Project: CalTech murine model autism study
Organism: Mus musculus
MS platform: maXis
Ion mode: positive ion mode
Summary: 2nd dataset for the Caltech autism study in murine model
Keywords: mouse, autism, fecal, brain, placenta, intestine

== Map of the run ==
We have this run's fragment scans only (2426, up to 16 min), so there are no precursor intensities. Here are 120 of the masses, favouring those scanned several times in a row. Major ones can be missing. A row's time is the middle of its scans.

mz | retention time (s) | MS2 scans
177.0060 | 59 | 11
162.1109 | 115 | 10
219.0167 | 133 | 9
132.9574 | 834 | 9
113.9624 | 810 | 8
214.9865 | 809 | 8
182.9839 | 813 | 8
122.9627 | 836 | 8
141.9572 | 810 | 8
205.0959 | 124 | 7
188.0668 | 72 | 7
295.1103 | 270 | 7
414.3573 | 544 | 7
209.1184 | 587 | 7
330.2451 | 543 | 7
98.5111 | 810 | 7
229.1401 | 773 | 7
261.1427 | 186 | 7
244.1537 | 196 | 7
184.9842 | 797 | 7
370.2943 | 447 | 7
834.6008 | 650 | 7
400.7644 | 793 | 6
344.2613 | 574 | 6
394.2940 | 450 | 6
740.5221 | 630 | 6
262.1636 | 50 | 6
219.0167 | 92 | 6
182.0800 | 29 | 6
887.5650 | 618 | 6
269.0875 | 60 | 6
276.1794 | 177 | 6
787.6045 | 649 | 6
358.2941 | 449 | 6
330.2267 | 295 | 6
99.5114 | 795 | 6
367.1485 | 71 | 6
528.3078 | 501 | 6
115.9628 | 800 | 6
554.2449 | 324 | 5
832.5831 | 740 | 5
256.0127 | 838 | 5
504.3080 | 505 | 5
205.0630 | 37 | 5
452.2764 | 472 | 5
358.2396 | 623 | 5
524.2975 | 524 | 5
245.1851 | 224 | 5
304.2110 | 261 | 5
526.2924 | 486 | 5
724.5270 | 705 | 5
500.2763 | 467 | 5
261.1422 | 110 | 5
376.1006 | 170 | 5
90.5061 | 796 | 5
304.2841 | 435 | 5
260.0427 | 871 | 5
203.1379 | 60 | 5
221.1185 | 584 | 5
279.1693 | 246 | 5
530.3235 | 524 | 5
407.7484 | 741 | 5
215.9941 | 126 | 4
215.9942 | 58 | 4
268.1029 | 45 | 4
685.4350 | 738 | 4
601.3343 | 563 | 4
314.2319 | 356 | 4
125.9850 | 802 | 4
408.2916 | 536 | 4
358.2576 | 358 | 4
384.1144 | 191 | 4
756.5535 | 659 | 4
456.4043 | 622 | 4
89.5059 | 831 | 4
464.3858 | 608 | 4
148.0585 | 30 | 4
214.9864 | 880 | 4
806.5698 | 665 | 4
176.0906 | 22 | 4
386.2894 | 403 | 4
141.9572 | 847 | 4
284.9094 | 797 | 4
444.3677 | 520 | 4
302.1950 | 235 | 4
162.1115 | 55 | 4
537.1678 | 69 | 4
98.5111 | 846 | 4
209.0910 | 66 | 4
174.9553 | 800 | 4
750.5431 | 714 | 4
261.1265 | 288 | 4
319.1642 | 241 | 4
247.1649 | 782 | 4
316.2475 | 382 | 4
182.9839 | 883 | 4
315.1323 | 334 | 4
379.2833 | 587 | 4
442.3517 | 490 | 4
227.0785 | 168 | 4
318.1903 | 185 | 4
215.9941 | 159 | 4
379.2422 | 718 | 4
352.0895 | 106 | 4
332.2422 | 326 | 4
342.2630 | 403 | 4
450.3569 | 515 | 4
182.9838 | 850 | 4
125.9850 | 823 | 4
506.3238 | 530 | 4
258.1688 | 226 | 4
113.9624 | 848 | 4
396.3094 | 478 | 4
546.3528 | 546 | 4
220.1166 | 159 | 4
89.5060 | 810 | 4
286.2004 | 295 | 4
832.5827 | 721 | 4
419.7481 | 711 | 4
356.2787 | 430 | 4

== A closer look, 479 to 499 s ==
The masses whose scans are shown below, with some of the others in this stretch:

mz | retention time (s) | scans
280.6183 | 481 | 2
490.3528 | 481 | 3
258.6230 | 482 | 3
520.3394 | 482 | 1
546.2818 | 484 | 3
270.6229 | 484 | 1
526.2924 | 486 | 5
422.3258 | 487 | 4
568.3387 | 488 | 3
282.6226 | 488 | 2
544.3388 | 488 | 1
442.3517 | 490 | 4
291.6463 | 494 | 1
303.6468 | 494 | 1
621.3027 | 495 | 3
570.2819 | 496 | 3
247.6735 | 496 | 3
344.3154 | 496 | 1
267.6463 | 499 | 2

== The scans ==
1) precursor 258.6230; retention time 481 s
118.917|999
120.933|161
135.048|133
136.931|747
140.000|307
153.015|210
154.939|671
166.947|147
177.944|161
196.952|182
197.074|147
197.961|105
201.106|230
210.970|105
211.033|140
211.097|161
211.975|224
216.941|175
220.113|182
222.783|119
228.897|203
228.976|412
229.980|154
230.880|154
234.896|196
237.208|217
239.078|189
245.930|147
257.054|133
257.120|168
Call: Reads as inorganic or metal-containing ion. This scan alone may not settle the call.

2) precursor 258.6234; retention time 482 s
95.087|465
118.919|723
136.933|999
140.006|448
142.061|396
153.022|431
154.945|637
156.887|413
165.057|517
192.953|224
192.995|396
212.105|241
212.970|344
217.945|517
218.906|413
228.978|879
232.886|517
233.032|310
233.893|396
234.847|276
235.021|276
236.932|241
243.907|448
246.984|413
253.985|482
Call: Reads as inorganic or metal-containing ion. This scan alone may not settle the call.

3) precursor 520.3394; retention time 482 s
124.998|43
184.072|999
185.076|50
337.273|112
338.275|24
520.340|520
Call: Probably LPC 18:2, C26H50NO7P, as [M+H]+.
Peaks:
  124.998 = C2H6O4P+
  184.072 = C5H15NO4P+
  337.273 = C21H37O3+
  520.340 = C26H51NO7P+ precursor

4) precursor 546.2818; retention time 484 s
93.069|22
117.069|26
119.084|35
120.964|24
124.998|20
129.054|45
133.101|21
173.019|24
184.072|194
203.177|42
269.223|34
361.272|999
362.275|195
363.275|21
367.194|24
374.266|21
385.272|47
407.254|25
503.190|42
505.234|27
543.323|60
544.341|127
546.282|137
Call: Probably LPS 20:4, C26H44NO9P, as [M+H]+.
Peaks:
  129.054 = C6H9O3+
  184.072 = C5H15NO4P+
  203.177 = C15H23+
  361.272 = C23H37O3+
  546.282 = C26H45NO9P+ precursor

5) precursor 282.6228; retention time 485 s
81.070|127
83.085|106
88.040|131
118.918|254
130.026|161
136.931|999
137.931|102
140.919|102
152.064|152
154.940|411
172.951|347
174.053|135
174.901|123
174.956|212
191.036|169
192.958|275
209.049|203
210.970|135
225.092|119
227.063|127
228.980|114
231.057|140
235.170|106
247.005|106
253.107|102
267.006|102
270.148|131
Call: Reads as inorganic or metal-containing ion. This scan alone may not settle the call.

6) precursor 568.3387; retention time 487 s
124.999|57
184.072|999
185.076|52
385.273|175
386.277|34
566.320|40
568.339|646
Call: The ion is C30H51NO7P+. Class: Glycerophospholipids.
Peaks:
  124.999 = C2H6O4P+
  184.072 = C5H15NO4P+
  385.273 = C25H37O3+
  568.339 = C30H51NO7P+ precursor

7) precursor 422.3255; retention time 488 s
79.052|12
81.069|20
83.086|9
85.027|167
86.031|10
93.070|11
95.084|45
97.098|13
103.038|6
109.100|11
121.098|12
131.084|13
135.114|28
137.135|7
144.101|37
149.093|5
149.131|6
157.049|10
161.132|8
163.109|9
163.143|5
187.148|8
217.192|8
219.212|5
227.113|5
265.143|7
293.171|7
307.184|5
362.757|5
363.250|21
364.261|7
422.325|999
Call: Level 3: CAR 18:3 | C25H43NO4 | [M+H]+.
Peaks:
  81.069 = C6H9+
  83.086 = C6H11+
  85.027 = C4H5O2+
  93.070 = C7H9+
  95.084 = C7H11+
  109.100 = C8H13+
  131.084 = C10H11+
  144.101 = C7H14NO2+
  157.049 = C7H9O4+
  161.132 = C12H17+
  187.148 = C14H19+
  217.192 = C16H25+
  293.171 = C17H25O4+
  363.250 = C22H35O4+ (C3H9N lost)
  422.325 = C25H44NO4+ precursor

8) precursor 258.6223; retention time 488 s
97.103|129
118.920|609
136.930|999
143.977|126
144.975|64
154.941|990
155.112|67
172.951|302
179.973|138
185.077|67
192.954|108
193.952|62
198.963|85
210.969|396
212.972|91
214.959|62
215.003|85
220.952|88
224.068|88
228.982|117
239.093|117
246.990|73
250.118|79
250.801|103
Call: Reads as inorganic or metal-containing ion.

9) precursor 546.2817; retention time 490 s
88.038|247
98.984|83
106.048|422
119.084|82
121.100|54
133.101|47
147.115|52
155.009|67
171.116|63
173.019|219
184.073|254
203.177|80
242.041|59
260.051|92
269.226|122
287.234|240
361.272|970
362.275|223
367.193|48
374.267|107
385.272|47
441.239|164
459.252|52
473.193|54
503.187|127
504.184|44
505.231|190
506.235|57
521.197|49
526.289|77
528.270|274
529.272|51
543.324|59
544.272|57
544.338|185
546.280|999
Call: Probably LPS 20:4, C26H44NO9P, as [M+H]+.
Peaks:
  88.038 = C3H6NO2+
  98.984 = H4O4P+
  106.048 = C3H8NO3+
  119.084 = C9H11+
  121.100 = C9H13+
  133.101 = C10H13+
  147.115 = C11H15+
  155.009 = C3H8O5P+
  171.116 = C13H15+
  173.019 = C3H10O6P+
  184.073 = C5H15NO4P+
  203.177 = C15H23+
  242.041 = C6H13NO7P+
  260.051 = C6H15NO8P+
  269.226 = C20H29+
  287.234 = C20H31O+
  361.272 = C23H37O3+
  374.267 = C23H36NO3+
  385.272 = C25H37O3+
  441.239 = C23H38O6P+
  473.193 = C22H34O9P+ (C4H11N lost)
  528.270 = C26H43NO8P+ (H2O lost)
  546.280 = C26H45NO9P+ precursor

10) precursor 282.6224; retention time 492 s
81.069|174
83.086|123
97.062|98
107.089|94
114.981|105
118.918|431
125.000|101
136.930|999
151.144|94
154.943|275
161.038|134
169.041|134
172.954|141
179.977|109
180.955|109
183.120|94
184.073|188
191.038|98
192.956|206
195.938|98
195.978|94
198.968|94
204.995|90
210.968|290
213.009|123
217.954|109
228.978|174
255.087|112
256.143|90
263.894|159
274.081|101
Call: Reads as inorganic or metal-containing ion. This scan alone may not settle the call.

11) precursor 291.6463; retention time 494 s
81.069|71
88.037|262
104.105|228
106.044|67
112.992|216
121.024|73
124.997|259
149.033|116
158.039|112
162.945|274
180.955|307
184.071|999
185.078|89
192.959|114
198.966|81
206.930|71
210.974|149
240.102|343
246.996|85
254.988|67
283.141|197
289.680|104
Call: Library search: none. Formula: undetermined. Fragments with one fitting formula: 81.069 C6H9+.

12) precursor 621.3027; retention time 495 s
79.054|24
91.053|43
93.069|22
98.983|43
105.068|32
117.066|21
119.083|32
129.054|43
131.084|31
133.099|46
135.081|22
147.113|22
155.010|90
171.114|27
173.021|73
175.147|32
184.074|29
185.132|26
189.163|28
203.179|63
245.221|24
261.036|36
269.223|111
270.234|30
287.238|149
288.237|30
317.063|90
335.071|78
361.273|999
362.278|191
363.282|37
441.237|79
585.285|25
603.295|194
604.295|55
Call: Probably LPI 20:4, C29H49O12P, as [M+H]+.
Peaks:
  91.053 = C7H7+
  98.983 = H4O4P+
  129.054 = C6H9O3+
  155.010 = C3H8O5P+
  203.179 = C15H23+
  269.223 = C20H29+
  335.071 = C9H20O11P+
  361.273 = C23H37O3+
  441.237 = C23H38O6P+

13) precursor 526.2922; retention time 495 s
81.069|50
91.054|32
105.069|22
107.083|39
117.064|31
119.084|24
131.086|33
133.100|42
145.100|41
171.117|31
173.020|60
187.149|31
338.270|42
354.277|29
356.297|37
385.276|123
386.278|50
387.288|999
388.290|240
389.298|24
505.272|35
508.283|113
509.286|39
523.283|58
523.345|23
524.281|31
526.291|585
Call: Probably LPE 22:6, C27H44NO7P, as [M+H]+.
Peaks:
  81.069 = C6H9+
  133.100 = C10H13+
  145.100 = C11H13+
  173.020 = C3H10O6P+
  387.288 = C25H39O3+
  508.283 = C27H43NO6P+ (H2O lost)
  526.291 = C27H45NO7P+ precursor

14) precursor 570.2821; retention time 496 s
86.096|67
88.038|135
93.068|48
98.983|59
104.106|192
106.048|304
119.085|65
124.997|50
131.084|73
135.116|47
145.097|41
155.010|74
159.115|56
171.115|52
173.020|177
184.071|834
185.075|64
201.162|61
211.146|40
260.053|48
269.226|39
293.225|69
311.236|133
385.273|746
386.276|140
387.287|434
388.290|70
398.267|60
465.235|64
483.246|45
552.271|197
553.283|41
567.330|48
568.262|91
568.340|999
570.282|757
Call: The ion is C28H45NO9P+. Class: Glycerophospholipids.
Peaks:
  86.096 = C5H12N+
  88.038 = C3H6NO2+
  93.068 = C7H9+
  98.983 = H4O4P+
  104.106 = C5H14NO+
  106.048 = C3H8NO3+
  119.085 = C9H11+
  131.084 = C10H11+
  135.116 = C10H15+
  155.010 = C3H8O5P+
  159.115 = C12H15+
  171.115 = C13H15+
  173.020 = C3H10O6P+
  184.071 = C5H15NO4P+
  201.162 = C15H21+
  211.146 = C16H19+
  260.053 = C13H10NO5+
  293.225 = C22H29+
  311.236 = C22H31O+
  385.273 = C25H37O3+
  387.287 = C25H39O3+
  398.267 = C25H36NO3+
  465.235 = C25H38O6P+
  483.246 = C25H40O7P+ (C3H5NO2 lost)
  552.271 = C28H43NO8P+ (H2O lost)
  570.282 = C28H45NO9P+ precursor

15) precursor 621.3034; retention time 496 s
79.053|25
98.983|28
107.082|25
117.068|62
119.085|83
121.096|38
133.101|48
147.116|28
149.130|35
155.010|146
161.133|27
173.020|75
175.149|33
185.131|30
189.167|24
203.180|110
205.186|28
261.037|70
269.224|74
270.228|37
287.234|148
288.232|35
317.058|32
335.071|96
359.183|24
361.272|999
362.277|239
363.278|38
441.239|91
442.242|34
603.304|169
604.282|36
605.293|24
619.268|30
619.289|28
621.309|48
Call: Probably LPI 20:4, C29H49O12P, as [M+H]+.
Peaks:
  117.068 = C9H9+
  119.085 = C9H11+
  133.101 = C10H13+
  155.010 = C3H8O5P+
  173.020 = C3H10O6P+
  269.224 = C20H29+
  287.234 = C20H31O+
  335.071 = C9H20O11P+
  361.272 = C23H37O3+
  441.239 = C23H38O6P+

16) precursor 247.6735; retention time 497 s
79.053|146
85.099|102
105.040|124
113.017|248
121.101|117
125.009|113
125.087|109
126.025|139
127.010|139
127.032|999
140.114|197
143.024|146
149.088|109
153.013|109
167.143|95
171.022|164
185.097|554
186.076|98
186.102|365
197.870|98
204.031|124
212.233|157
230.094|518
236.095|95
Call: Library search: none. Formula: undetermined.

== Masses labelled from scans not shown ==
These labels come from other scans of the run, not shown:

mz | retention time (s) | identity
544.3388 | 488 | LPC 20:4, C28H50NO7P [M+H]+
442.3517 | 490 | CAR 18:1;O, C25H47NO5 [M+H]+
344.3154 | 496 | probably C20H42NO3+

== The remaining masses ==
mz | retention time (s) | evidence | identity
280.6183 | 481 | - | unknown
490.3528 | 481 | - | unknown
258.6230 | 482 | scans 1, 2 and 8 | probably an inorganic or metal-containing ion
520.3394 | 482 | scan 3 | likely LPC 18:2, C26H50NO7P [M+H]+
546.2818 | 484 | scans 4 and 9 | likely LPS 20:4, C26H44NO9P [M+H]+
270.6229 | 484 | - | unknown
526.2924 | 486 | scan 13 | likely LPE 22:6, C27H44NO7P [M+H]+
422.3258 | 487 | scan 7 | CAR 18:3, C25H43NO4 [M+H]+
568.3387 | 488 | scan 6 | C30H51NO7P+
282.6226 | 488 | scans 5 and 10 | probably an inorganic or metal-containing ion
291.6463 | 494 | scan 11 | unknown
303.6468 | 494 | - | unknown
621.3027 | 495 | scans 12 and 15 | likely LPI 20:4, C29H49O12P [M+H]+
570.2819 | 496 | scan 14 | C28H45NO9P+
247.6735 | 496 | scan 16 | unknown
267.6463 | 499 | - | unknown